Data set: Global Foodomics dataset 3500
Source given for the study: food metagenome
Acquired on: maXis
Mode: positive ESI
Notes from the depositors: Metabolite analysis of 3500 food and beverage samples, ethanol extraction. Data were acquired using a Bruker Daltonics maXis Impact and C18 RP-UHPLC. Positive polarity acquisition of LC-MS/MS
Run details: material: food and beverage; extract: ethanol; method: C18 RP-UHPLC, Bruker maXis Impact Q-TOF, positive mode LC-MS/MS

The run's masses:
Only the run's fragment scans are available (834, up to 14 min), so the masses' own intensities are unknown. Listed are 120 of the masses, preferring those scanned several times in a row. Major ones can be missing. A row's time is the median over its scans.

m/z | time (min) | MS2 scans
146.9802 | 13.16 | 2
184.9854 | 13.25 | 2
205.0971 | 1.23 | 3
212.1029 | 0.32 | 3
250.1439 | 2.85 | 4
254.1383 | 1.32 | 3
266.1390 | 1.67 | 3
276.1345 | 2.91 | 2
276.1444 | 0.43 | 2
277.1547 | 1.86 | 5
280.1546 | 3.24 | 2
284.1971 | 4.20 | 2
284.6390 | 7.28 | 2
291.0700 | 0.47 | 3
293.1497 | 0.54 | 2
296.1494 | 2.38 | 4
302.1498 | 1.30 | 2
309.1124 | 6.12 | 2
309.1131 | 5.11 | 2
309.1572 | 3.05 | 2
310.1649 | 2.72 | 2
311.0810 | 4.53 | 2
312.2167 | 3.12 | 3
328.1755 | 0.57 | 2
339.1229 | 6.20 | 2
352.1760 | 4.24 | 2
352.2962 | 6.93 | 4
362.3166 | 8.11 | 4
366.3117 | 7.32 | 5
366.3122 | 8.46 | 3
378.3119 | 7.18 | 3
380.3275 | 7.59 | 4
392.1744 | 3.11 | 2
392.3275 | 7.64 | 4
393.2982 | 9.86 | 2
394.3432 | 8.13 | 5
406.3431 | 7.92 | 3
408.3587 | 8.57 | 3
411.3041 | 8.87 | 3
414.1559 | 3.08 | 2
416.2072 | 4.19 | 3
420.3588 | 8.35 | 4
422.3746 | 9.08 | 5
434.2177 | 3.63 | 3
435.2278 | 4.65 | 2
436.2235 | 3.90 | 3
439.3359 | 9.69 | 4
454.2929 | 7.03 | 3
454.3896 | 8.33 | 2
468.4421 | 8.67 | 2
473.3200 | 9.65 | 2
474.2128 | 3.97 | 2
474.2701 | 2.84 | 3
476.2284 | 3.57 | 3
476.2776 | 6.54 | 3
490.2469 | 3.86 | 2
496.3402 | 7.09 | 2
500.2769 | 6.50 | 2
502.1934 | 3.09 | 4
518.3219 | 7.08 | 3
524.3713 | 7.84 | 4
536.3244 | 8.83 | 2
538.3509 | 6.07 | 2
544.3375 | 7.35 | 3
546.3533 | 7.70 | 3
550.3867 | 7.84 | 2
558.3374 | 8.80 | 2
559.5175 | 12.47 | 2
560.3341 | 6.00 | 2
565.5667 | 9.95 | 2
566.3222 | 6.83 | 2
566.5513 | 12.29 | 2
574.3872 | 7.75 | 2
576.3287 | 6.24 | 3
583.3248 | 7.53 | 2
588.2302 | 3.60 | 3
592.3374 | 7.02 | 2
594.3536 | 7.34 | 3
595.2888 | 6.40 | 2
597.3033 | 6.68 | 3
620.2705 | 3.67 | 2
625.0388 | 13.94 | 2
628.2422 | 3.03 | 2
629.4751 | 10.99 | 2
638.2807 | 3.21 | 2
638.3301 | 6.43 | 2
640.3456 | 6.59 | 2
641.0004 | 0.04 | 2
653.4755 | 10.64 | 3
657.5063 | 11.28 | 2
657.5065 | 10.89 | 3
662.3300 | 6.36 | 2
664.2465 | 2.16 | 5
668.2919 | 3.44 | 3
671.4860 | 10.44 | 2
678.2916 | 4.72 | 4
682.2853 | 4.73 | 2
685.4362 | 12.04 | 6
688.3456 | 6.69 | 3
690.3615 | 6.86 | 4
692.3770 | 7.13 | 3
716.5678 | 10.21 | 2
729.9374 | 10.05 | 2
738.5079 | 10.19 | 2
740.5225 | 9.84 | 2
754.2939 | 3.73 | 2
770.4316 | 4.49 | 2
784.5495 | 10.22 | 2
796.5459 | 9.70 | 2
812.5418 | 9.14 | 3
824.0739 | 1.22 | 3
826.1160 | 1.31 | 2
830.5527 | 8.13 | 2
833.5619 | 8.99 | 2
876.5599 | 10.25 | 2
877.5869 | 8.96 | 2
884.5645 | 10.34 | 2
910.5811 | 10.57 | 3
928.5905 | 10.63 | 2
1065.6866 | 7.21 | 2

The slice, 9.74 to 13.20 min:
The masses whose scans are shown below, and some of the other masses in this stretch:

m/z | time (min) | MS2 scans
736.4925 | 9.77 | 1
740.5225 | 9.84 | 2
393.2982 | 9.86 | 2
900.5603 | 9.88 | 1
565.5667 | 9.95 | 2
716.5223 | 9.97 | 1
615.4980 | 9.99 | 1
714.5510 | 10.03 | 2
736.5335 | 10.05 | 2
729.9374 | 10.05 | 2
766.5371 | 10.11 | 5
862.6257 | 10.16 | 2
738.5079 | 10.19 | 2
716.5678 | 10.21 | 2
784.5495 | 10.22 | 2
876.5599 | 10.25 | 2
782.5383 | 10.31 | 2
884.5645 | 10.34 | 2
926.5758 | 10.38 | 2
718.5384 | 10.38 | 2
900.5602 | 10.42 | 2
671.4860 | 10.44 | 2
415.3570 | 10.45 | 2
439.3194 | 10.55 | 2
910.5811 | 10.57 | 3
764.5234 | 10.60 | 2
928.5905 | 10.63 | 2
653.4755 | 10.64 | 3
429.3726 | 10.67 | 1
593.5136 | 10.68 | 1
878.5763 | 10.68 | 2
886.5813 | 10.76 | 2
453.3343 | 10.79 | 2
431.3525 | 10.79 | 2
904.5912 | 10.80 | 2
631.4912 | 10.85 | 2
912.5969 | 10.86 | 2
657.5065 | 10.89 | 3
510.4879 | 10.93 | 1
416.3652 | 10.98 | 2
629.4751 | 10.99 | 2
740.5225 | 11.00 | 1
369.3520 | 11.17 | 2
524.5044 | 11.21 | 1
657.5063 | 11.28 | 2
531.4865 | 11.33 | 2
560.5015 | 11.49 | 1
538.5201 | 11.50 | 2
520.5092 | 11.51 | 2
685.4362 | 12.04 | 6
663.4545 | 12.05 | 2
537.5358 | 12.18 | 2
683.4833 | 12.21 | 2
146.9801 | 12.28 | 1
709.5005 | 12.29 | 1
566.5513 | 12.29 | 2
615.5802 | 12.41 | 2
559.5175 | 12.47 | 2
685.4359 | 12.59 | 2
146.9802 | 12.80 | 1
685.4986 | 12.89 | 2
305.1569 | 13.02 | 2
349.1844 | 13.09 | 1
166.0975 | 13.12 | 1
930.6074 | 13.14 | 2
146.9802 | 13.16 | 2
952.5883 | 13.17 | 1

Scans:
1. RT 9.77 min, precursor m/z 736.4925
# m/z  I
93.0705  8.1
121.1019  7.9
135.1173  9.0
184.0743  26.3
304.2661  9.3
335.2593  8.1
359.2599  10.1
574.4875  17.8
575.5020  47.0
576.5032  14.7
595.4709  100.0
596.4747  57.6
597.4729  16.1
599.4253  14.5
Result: The ion is C41H71NO8P+. Estimated probability 0.99. Likely class: Glycerophospholipids.
Annotated peaks: 93.0705: C7H9+; 121.1019: C9H13+; 135.1173: C10H15+; 184.0743: C5H15NO4P+; 359.2599: C26H33N+•; 575.5020: C37H67O4+; 595.4709: C39H63O4+

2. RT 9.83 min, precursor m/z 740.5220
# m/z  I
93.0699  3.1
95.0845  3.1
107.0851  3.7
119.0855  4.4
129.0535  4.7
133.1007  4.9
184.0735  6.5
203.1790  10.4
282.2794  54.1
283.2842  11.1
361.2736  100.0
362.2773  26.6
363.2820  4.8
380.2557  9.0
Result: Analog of PE O-36:5; mass difference +15.9949, +O. 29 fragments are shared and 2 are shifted. Ion C41H75NO8P+, neutral C41H74NO8P. The scaffold is a hypothesis.
Annotated peaks: 93.0699: C7H9+; 107.0851: C8H11+; 119.0855: C9H11+; 133.1007: C10H13+; 203.1790: C15H23+; 282.2794: C18H36NO+; 361.2736: C23H37O3+; 380.2557: C18H39NO5P+

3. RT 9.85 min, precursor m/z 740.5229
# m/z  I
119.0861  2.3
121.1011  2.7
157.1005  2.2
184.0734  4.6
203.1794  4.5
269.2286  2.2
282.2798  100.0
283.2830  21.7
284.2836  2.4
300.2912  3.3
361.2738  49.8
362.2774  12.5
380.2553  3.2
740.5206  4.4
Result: The ion is C41H75NO8P+. Estimated probability 0.99. Likely class: Glycerophospholipids.
Annotated peaks: 184.0734: C5H15NO4P+; 203.1794: C15H23+; 282.2798: C18H36NO+; 361.2738: C23H37O3+; 740.5206: C41H75NO8P+ (precursor)

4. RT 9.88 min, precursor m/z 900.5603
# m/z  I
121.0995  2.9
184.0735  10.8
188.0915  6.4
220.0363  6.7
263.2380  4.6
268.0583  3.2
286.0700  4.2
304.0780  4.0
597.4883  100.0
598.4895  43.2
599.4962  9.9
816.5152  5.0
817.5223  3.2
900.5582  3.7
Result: C47H83NO13P+; most likely C47H82NO13P as [M+H]+. No structure assigned. Estimated probability 0.96. Likely class: Glycerophospholipids.
Annotated peaks: 184.0735: C5H15NO4P+; 188.0915: C8H14NO4+; 220.0363: C7H11NO5P+; 286.0700: C15H12NO5+; 597.4883: C39H65O4+; 816.5152: C46H75NO9P+; 900.5582: C47H83NO13P+ (precursor)

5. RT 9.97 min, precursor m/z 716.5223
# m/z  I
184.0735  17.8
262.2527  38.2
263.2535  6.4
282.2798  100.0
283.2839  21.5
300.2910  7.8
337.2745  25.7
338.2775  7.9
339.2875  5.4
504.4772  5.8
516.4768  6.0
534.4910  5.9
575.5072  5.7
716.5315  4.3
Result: The ion is C39H75NO8P+. Estimated probability 0.92. Likely class: Glycerophospholipids.
Annotated peaks: 184.0735: C5H15NO4P+; 262.2527: C18H32N+; 282.2798: C18H36NO+; 337.2745: C21H37O3+; 504.4772: C33H62NO2+; 516.4768: C34H62NO2+

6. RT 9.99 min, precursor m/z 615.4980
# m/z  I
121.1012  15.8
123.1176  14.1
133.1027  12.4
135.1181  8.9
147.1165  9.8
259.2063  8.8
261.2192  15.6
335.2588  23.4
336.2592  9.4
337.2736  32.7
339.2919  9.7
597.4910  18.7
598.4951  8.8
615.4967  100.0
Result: C39H67O5+; most likely C39H66O5 as [M+H]+. No structure assigned. Estimated probability 0.96. Likely class: Glycerolipids.
Annotated peaks: 121.1012: C9H13+; 123.1176: C9H15+; 147.1165: C11H15+; 259.2063: C18H27O+; 335.2588: C21H35O3+; 337.2736: C21H37O3+; 615.4967: C39H67O5+ (precursor)

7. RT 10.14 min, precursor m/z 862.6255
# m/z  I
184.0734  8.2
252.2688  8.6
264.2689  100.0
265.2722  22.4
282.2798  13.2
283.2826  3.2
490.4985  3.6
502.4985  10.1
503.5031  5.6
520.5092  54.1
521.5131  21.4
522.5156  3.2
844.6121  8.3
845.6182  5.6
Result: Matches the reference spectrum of Hex2Cer 18:1;O2/16:0: C46H87NO13, ion [M+H]+. Compound class: dihexosylceramide.
Annotated peaks: 252.2688: C17H34N+; 264.2689: C18H34N+; 282.2798: C18H36NO+; 490.4985: C33H64NO+; 502.4985: C34H64NO+; 520.5092: C34H66NO2+; 844.6121: C46H86NO12+ (loss of H2O)

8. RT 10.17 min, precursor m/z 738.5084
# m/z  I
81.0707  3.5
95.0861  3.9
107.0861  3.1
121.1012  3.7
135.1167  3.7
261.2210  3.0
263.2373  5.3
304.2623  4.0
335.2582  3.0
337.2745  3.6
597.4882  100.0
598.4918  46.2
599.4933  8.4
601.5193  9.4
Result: Fragments are those of a phosphatidylethanolamine. Mass fits PE 36:5, C41H72NO8P, as [M+H]+.
Annotated peaks: 263.2373: C18H31O+; 597.4882: C39H65O4+; 601.5193: C39H69O4+

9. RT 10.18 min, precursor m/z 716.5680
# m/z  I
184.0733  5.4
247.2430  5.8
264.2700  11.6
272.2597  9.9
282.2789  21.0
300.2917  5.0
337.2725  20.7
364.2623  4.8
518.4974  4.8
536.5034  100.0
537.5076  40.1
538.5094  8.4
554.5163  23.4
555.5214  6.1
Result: C40H78NO9+; most likely C40H77NO9 as [M+H]+. No structure assigned. Estimated probability 0.97. Likely class: Sphingolipids.
Annotated peaks: 282.2789: C18H36NO+; 337.2725: C21H37O3+; 364.2623: C25H34NO+; 536.5034: C34H66NO3+; 554.5163: C34H68NO4+

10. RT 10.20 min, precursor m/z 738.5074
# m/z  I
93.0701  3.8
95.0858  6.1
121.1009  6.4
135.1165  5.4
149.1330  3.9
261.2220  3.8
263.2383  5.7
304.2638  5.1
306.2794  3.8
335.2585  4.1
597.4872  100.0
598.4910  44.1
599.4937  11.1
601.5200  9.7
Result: Lipid: PE 36:5 (C41H72NO8P, [M+H]+).
Annotated peaks: 95.0858: C7H11+; 121.1009: C9H13+; 135.1165: C10H15+; 304.2638: C20H34NO+; 335.2585: C21H35O3+; 597.4872: C39H65O4+; 601.5200: C39H69O4+

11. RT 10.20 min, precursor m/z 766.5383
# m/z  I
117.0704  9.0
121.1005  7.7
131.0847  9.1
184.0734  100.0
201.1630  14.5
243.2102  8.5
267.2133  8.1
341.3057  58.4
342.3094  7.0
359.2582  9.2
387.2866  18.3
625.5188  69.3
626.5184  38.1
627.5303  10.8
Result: The ion is C43H77NO8P+. Estimated probability 0.99. Likely class: Glycerophospholipids.
Annotated peaks: 117.0704: C9H9+; 121.1005: C9H13+; 131.0847: C10H11+; 184.0734: C5H15NO4P+; 201.1630: C15H21+; 243.2102: C18H27+; 341.3057: C21H41O3+; 359.2582: C23H35O3+; 625.5188: C41H69O4+

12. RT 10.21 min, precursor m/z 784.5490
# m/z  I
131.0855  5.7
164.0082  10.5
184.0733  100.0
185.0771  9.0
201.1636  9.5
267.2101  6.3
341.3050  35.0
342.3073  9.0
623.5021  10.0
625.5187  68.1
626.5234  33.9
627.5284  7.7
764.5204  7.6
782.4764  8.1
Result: Ion formula probably C43H79NO9P+. Estimated probability 0.83.
Annotated peaks: 131.0855: C10H11+; 184.0733: C5H15NO4P+; 201.1636: C15H21+; 267.2101: C20H27+; 341.3050: C21H41O3+

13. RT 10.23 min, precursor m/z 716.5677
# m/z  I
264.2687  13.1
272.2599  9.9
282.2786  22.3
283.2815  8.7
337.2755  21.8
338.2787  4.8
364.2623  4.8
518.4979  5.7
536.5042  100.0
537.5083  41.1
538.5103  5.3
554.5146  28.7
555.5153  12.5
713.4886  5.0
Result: C40H78NO9+; most likely C40H77NO9 as [M+H]+. No structure assigned. Estimated probability 0.97. Likely class: Sphingolipids.
Annotated peaks: 264.2687: C18H34N+; 282.2786: C18H36NO+; 337.2755: C24H35N+•; 364.2623: C25H34NO+; 536.5042: C34H66NO3+; 554.5146: C34H68NO4+

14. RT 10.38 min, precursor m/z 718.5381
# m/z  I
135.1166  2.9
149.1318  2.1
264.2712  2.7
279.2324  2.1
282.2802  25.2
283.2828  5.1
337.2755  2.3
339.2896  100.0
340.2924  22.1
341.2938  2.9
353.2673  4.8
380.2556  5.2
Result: The ion is C39H77NO8P+. Estimated probability 0.98. Likely class: Glycerophospholipids.
Annotated peaks: 282.2802: C18H36NO+; 339.2896: C21H39O3+; 353.2673: C21H37O4+; 380.2556: C18H39NO5P+

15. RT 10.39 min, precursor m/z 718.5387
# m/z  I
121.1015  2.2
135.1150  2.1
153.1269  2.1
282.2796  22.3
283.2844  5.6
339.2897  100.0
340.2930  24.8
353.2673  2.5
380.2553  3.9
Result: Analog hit: PE O-35:2 | [M+H]+ | delta +1.9793 | +O -CH2. (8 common, 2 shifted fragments) Formula C39H76NO8P, [M+H]+. Treat the relationship as a lead only.
Annotated peaks: 121.1015: C9H13+; 153.1269: C10H17O+; 282.2796: C18H36NO+; 339.2897: C21H39O3+; 380.2553: C18H39NO5P+

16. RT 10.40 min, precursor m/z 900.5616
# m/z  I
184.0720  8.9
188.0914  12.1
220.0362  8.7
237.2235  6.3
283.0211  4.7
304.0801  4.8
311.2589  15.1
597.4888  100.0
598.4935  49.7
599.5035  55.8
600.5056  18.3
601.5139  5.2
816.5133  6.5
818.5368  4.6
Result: C47H83NO13P+; most likely C47H82NO13P as [M+H]+. No structure assigned. Estimated probability 0.94. Likely class: Glycerophospholipids.
Annotated peaks: 188.0914: C8H14NO4+; 220.0362: C7H11NO5P+; 283.0211: C8H12O9P+; 304.0801: C8H19NO9P+; 311.2589: C19H35O3+; 597.4888: C39H65O4+; 599.5035: C39H67O4+

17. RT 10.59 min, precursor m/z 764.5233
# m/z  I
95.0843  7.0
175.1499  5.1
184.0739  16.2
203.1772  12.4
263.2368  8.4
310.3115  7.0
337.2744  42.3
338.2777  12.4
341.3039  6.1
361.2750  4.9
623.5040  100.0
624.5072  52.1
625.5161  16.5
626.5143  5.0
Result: The ion is C43H75NO8P+. Estimated probability 1.00. Likely class: Glycerophospholipids.
Annotated peaks: 184.0739: C5H15NO4P+; 263.2368: C18H31O+; 310.3115: C20H40NO+; 337.2744: C21H37O3+; 341.3039: C21H41O3+; 361.2750: C23H37O3+; 623.5040: C41H67O4+

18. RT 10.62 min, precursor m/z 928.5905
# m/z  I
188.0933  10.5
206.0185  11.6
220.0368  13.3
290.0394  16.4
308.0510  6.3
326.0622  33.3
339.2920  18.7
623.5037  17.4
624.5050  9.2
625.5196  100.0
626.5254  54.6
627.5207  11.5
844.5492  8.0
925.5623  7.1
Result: C49H87NO13P+; most likely C49H86NO13P as [M+H]+. No structure assigned. Estimated probability 0.93. Likely class: Glycerophospholipids.
Annotated peaks: 220.0368: C7H11NO5P+; 326.0622: C14H14O9+•; 339.2920: C24H37N+•; 623.5037: C41H67O4+; 624.5050: C33H70NO9+; 625.5196: C41H69O4+; 626.5254: C37H73NO4P+; 627.5207: C37H71O7+; 844.5492: C48H79NO9P+

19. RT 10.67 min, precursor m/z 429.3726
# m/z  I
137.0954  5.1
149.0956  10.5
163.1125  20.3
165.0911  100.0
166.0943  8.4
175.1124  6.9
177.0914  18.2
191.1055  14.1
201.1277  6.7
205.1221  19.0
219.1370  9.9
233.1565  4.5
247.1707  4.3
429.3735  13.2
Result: The ion is C29H49O2+. Estimated probability 0.98. Likely class: Prenol lipids.
Annotated peaks: 137.0954: C9H13O+; 149.0956: C10H13O+; 163.1125: C11H15O+; 165.0911: C10H13O2+; 175.1124: C12H15O+; 177.0914: C11H13O2+; 201.1277: C14H17O+; 205.1221: C13H17O2+; 219.1370: C14H19O2+; 429.3735: C29H49O2+ (precursor)
Structure candidates for C29H48O2 [M+H]+, most likely first: Cc1c(C)c2c(c(C)c1O)CCC(C)(C=CCC(C)CCCC(C)CCCC(C)C)O2: 0.26; not listed: 0.74

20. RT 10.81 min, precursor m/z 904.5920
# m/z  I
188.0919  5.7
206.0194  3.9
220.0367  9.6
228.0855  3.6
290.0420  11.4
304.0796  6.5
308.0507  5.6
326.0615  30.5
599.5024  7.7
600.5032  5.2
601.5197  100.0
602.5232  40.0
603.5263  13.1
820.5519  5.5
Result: C47H87NO13P+; most likely C47H86NO13P as [M+H]+. No structure assigned. Estimated probability 0.93. Likely class: Glycerophospholipids.
Annotated peaks: 188.0919: C8H14NO4+; 220.0367: C7H11NO5P+; 290.0420: C10H13NO7P+; 304.0796: C8H19NO9P+; 599.5024: C39H67O4+; 601.5197: C39H69O4+
Structure candidates for C47H86NO13P [M+H]+, most likely first: CCCCCC=CCC=CCCCCCCCC(=O)OC(COC(=O)CCCCCCCC=CCCCCCCCC)COP(=O)(O)OCCNCC1(O)OCC(O)C(O)C1O (in silico): 0.10; not listed: 0.90

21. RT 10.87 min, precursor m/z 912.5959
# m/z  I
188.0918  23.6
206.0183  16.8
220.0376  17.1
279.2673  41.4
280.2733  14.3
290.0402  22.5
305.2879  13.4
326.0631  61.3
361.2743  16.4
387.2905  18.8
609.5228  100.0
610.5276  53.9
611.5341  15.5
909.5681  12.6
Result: No confident match or formula.

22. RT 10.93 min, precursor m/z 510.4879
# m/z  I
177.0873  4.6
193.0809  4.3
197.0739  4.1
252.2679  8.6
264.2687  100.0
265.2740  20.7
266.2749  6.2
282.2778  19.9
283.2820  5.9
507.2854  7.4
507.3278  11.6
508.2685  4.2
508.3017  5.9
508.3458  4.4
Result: Cer 18:1;O2/14:0, C32H63NO3, [M+H]+; ceramide by its class-specific fragments.
Annotated peaks: 252.2679: C17H34N+; 264.2687: C18H34N+

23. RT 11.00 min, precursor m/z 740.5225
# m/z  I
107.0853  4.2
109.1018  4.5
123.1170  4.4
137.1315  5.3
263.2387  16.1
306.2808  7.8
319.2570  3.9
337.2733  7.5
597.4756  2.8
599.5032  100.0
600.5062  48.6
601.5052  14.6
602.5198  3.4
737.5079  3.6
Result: [M+H]+ of PE 36:4, C41H74NO8P (rule-based lipid annotation).
Annotated peaks: 107.0853: C8H11+; 109.1018: C8H13+; 123.1170: C9H15+; 137.1315: C10H17+; 337.2733: C21H37O3+; 599.5032: C39H67O4+

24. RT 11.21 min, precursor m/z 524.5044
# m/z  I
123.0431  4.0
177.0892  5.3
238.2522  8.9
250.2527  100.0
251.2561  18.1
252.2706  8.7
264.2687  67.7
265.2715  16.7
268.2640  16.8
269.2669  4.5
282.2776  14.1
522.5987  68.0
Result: Lipid: Cer 33:1;O2 (C33H65NO3, [M+H]+).
Annotated peaks: 238.2522: C16H32N+; 250.2527: C17H32N+; 264.2687: C18H34N+; 268.2640: C17H34NO+

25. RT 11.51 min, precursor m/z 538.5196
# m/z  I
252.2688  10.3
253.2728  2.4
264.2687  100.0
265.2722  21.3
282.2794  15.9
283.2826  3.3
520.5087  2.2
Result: ceramide; Cer 18:1;O2/16:0; C34H67NO3; [M+H]+.
Annotated peaks: 252.2688: C17H34N+; 264.2687: C18H34N+; 282.2794: C18H36NO+

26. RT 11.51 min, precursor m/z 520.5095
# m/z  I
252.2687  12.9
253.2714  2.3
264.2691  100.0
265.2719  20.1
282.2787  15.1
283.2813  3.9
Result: Appears at about the same time as scan 25, and together they fit one molecule, C34H67NO3, as [M+H]+ there and [M+H-H2O]+ here. [M+H-H2O]+ of Cer 18:1;O2/16:0, C34H67NO3 (rule-based lipid annotation).
Annotated peaks: 252.2687: C17H34N+; 264.2691: C18H34N+; 282.2787: C18H36NO+

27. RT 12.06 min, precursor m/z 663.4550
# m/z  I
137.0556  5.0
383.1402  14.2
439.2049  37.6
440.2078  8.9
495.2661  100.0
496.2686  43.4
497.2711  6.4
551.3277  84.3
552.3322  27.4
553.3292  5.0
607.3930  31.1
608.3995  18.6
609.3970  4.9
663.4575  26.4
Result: [M+H]+ of Tris(2,4-di-tert-butylphenyl)phosphate (C42H63O4P); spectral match. C(C)(C)(C)c1ccc(OP(=O)(Oc2ccc(C(C)(C)C)cc2C(C)(C)C)Oc2ccc(C(C)(C)C)cc2C(C)(C)C)c(C(C)(C)C)c1. (Organic phosphoric acids and derivatives).
Annotated peaks: 383.1402: C22H24O4P+; 439.2049: C26H32O4P+; 495.2661: C30H40O4P+; 551.3277: C34H48O4P+; 607.3930: C38H56O4P+ (loss of C4H8); 608.3995: C38H57O4P+•; 663.4575: C42H64O4P+ (precursor)

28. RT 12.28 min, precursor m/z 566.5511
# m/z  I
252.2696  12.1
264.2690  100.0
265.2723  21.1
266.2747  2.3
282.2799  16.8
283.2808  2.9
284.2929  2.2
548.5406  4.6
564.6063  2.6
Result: Cer 18:1;O2/18:0, C36H71NO3, [M+H]+; ceramide by its class-specific fragments.
Annotated peaks: 264.2690: C18H34N+; 282.2799: C18H36NO+; 548.5406: C36H70NO2+ (loss of H2O)

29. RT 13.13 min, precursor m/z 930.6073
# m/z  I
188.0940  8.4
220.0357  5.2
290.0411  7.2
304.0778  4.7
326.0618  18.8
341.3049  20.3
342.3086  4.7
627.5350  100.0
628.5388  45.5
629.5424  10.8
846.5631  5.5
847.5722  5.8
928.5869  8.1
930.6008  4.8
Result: The ion is C49H89NO13P+. Estimated probability 1.00. Likely class: Glycerophospholipids.
Annotated peaks: 341.3049: C21H41O3+; 627.5350: C41H71O4+; 846.5631: C48H81NO9P+; 930.6008: C49H89NO13P+ (precursor)

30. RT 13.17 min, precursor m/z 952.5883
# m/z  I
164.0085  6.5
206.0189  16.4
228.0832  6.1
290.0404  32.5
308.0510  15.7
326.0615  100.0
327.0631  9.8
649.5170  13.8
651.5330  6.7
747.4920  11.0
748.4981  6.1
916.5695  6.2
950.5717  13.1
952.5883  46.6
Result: Tentatively CCCCCC=CCC=CCC=CCC=CCCCCCC(=O)OC(COC(=O)CCCCCCCCCCCCCCC)COP(=O)(O)OCCNCC1(O)OCC(O)C(O)C1O or a related isomer (C49H88NO13P, [M+Na]+). Estimated probability 0.52. Likely class: Glycerophospholipids.
Annotated peaks: 164.0085: C2H8NNaO4P+; 206.0189: C4H10NNaO5P+; 228.0832: C8H15NNaO5+; 290.0404: C8H14NNaO7P+; 308.0510: C8H16NNaO8P+; 326.0615: C8H18NNaO9P+; 747.4920: C41H73NaO8P+; 952.5883: C49H88NNaO13P+ (precursor)

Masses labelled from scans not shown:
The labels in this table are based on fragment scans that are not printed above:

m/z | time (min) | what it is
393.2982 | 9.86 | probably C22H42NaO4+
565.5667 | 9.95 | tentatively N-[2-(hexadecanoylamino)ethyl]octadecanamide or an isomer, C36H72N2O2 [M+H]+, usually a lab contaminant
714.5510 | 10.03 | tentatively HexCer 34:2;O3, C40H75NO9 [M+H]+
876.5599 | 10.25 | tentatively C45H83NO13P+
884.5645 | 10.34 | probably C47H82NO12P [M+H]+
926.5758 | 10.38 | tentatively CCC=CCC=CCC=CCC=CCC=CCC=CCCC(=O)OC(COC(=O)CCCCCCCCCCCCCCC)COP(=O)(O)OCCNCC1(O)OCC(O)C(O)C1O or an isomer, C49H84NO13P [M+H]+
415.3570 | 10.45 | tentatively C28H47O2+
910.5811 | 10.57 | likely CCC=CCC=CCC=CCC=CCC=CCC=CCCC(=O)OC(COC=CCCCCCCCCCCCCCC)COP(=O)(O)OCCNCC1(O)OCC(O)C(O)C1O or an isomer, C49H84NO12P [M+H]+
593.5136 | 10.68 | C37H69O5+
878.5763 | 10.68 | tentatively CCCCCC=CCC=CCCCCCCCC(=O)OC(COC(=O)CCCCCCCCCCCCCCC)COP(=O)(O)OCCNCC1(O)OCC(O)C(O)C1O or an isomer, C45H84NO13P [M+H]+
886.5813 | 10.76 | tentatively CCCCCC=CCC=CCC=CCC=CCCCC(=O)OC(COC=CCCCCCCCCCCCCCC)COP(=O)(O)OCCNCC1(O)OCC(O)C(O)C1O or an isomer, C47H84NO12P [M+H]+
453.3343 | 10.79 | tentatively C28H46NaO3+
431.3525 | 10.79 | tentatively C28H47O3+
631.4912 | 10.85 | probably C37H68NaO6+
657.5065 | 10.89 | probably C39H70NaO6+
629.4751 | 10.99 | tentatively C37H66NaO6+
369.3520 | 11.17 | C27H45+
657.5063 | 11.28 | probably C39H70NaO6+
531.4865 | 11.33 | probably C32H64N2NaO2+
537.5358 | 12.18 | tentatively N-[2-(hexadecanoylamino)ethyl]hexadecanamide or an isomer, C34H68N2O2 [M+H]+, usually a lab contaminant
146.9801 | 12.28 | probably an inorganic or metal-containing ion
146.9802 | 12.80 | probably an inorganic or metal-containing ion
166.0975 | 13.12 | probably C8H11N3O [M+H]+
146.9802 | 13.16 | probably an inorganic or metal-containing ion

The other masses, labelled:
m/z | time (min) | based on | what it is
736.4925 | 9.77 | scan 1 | C41H71NO8P+
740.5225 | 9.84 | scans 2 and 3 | C41H75NO8P+
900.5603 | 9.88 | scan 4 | probably C47H82NO13P [M+H]+
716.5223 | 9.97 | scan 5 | C39H75NO8P+
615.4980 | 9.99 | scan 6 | probably C39H66O5 [M+H]+
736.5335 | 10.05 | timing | probably [M+Na]+ of the molecule that gives 714.5510 (tentatively HexCer 34:2;O3)
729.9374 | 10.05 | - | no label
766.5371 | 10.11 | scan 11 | C43H77NO8P+
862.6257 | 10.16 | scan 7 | putatively Hex2Cer 18:1;O2/16:0, C46H87NO13 [M+H]+
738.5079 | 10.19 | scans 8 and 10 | PE 36:5, C41H72NO8P [M+H]+
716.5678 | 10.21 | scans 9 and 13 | probably C40H77NO9 [M+H]+
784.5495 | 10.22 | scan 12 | tentatively C43H79NO9P+
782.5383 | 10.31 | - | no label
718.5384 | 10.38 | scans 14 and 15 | probably C39H76NO8P [M+H]+
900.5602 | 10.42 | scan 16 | probably C47H82NO13P [M+H]+
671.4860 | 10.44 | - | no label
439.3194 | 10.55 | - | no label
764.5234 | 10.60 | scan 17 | C43H75NO8P+
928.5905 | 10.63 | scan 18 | probably C49H86NO13P [M+H]+
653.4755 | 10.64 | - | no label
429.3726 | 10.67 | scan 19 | C29H49O2+
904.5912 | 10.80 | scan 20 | probably C47H86NO13P [M+H]+
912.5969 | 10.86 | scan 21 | no label
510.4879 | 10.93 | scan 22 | Cer 18:1;O2/14:0, C32H63NO3 [M+H]+
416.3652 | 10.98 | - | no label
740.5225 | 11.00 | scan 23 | PE 36:4, C41H74NO8P [M+H]+
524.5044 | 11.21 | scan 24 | Cer 33:1;O2, C33H65NO3 [M+H]+
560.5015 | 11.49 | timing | probably [M+Na]+ of the molecule that gives 538.5201 (Cer 18:1;O2/16:0)
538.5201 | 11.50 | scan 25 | Cer 18:1;O2/16:0, C34H67NO3 [M+H]+
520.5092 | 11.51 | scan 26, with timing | probably [M+H-H2O]+ of the molecule that gives 538.5201 (Cer 18:1;O2/16:0)
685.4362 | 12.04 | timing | probably [M+Na]+ of the molecule that gives 663.4545 (putatively Tris(2,4-di-tert-butylphenyl)phosphate), usually a lab contaminant
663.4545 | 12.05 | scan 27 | putatively Tris(2,4-di-tert-butylphenyl)phosphate, C42H63O4P [M+H]+, usually a lab contaminant
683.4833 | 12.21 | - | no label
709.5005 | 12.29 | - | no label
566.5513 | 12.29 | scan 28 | Cer 18:1;O2/18:0, C36H71NO3 [M+H]+
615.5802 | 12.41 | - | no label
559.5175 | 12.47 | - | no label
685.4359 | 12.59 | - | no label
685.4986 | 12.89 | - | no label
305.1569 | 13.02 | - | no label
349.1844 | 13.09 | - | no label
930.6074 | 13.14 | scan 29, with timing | probably [M+H]+ of the molecule that gives 952.5883 (C49H88NO13P)
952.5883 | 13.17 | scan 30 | tentatively CCCCCC=CCC=CCC=CCC=CCCCCCC(=O)OC(COC(=O)CCCCCCCCCCCCCCC)COP(=O)(O)OCCNCC1(O)OCC(O)C(O)C1O or an isomer, C49H88NO13P [M+Na]+

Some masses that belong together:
- At 10.03 min, 2 masses probably come from one molecule, tentatively HexCer 34:2;O3 (C40H75NO9): 714.5510 [M+H]+ and 736.5335 [M+Na]+.
- At 11.50 min, 3 masses probably come from one molecule, Cer 18:1;O2/16:0 (C34H67NO3): 538.5201 [M+H]+, 560.5015 [M+Na]+ and 520.5092 [M+H-H2O]+.
- At 12.05 min, 2 masses probably come from one molecule, putatively Tris(2,4-di-tert-butylphenyl)phosphate (C42H63O4P), usually a lab contaminant: 663.4545 [M+H]+ and 685.4362 [M+Na]+.
- At 13.17 min, 2 masses probably come from one molecule, tentatively CCCCCC=CCC=CCC=CCC=CCCCCCC(=O)OC(COC(=O)CCCCCCCCCCCCCCC)COP(=O)(O)OCCNCC1(O)OCC(O)C(O)C1O or an isomer (C49H88NO13P): 952.5883 [M+Na]+ and 930.6074 [M+H]+.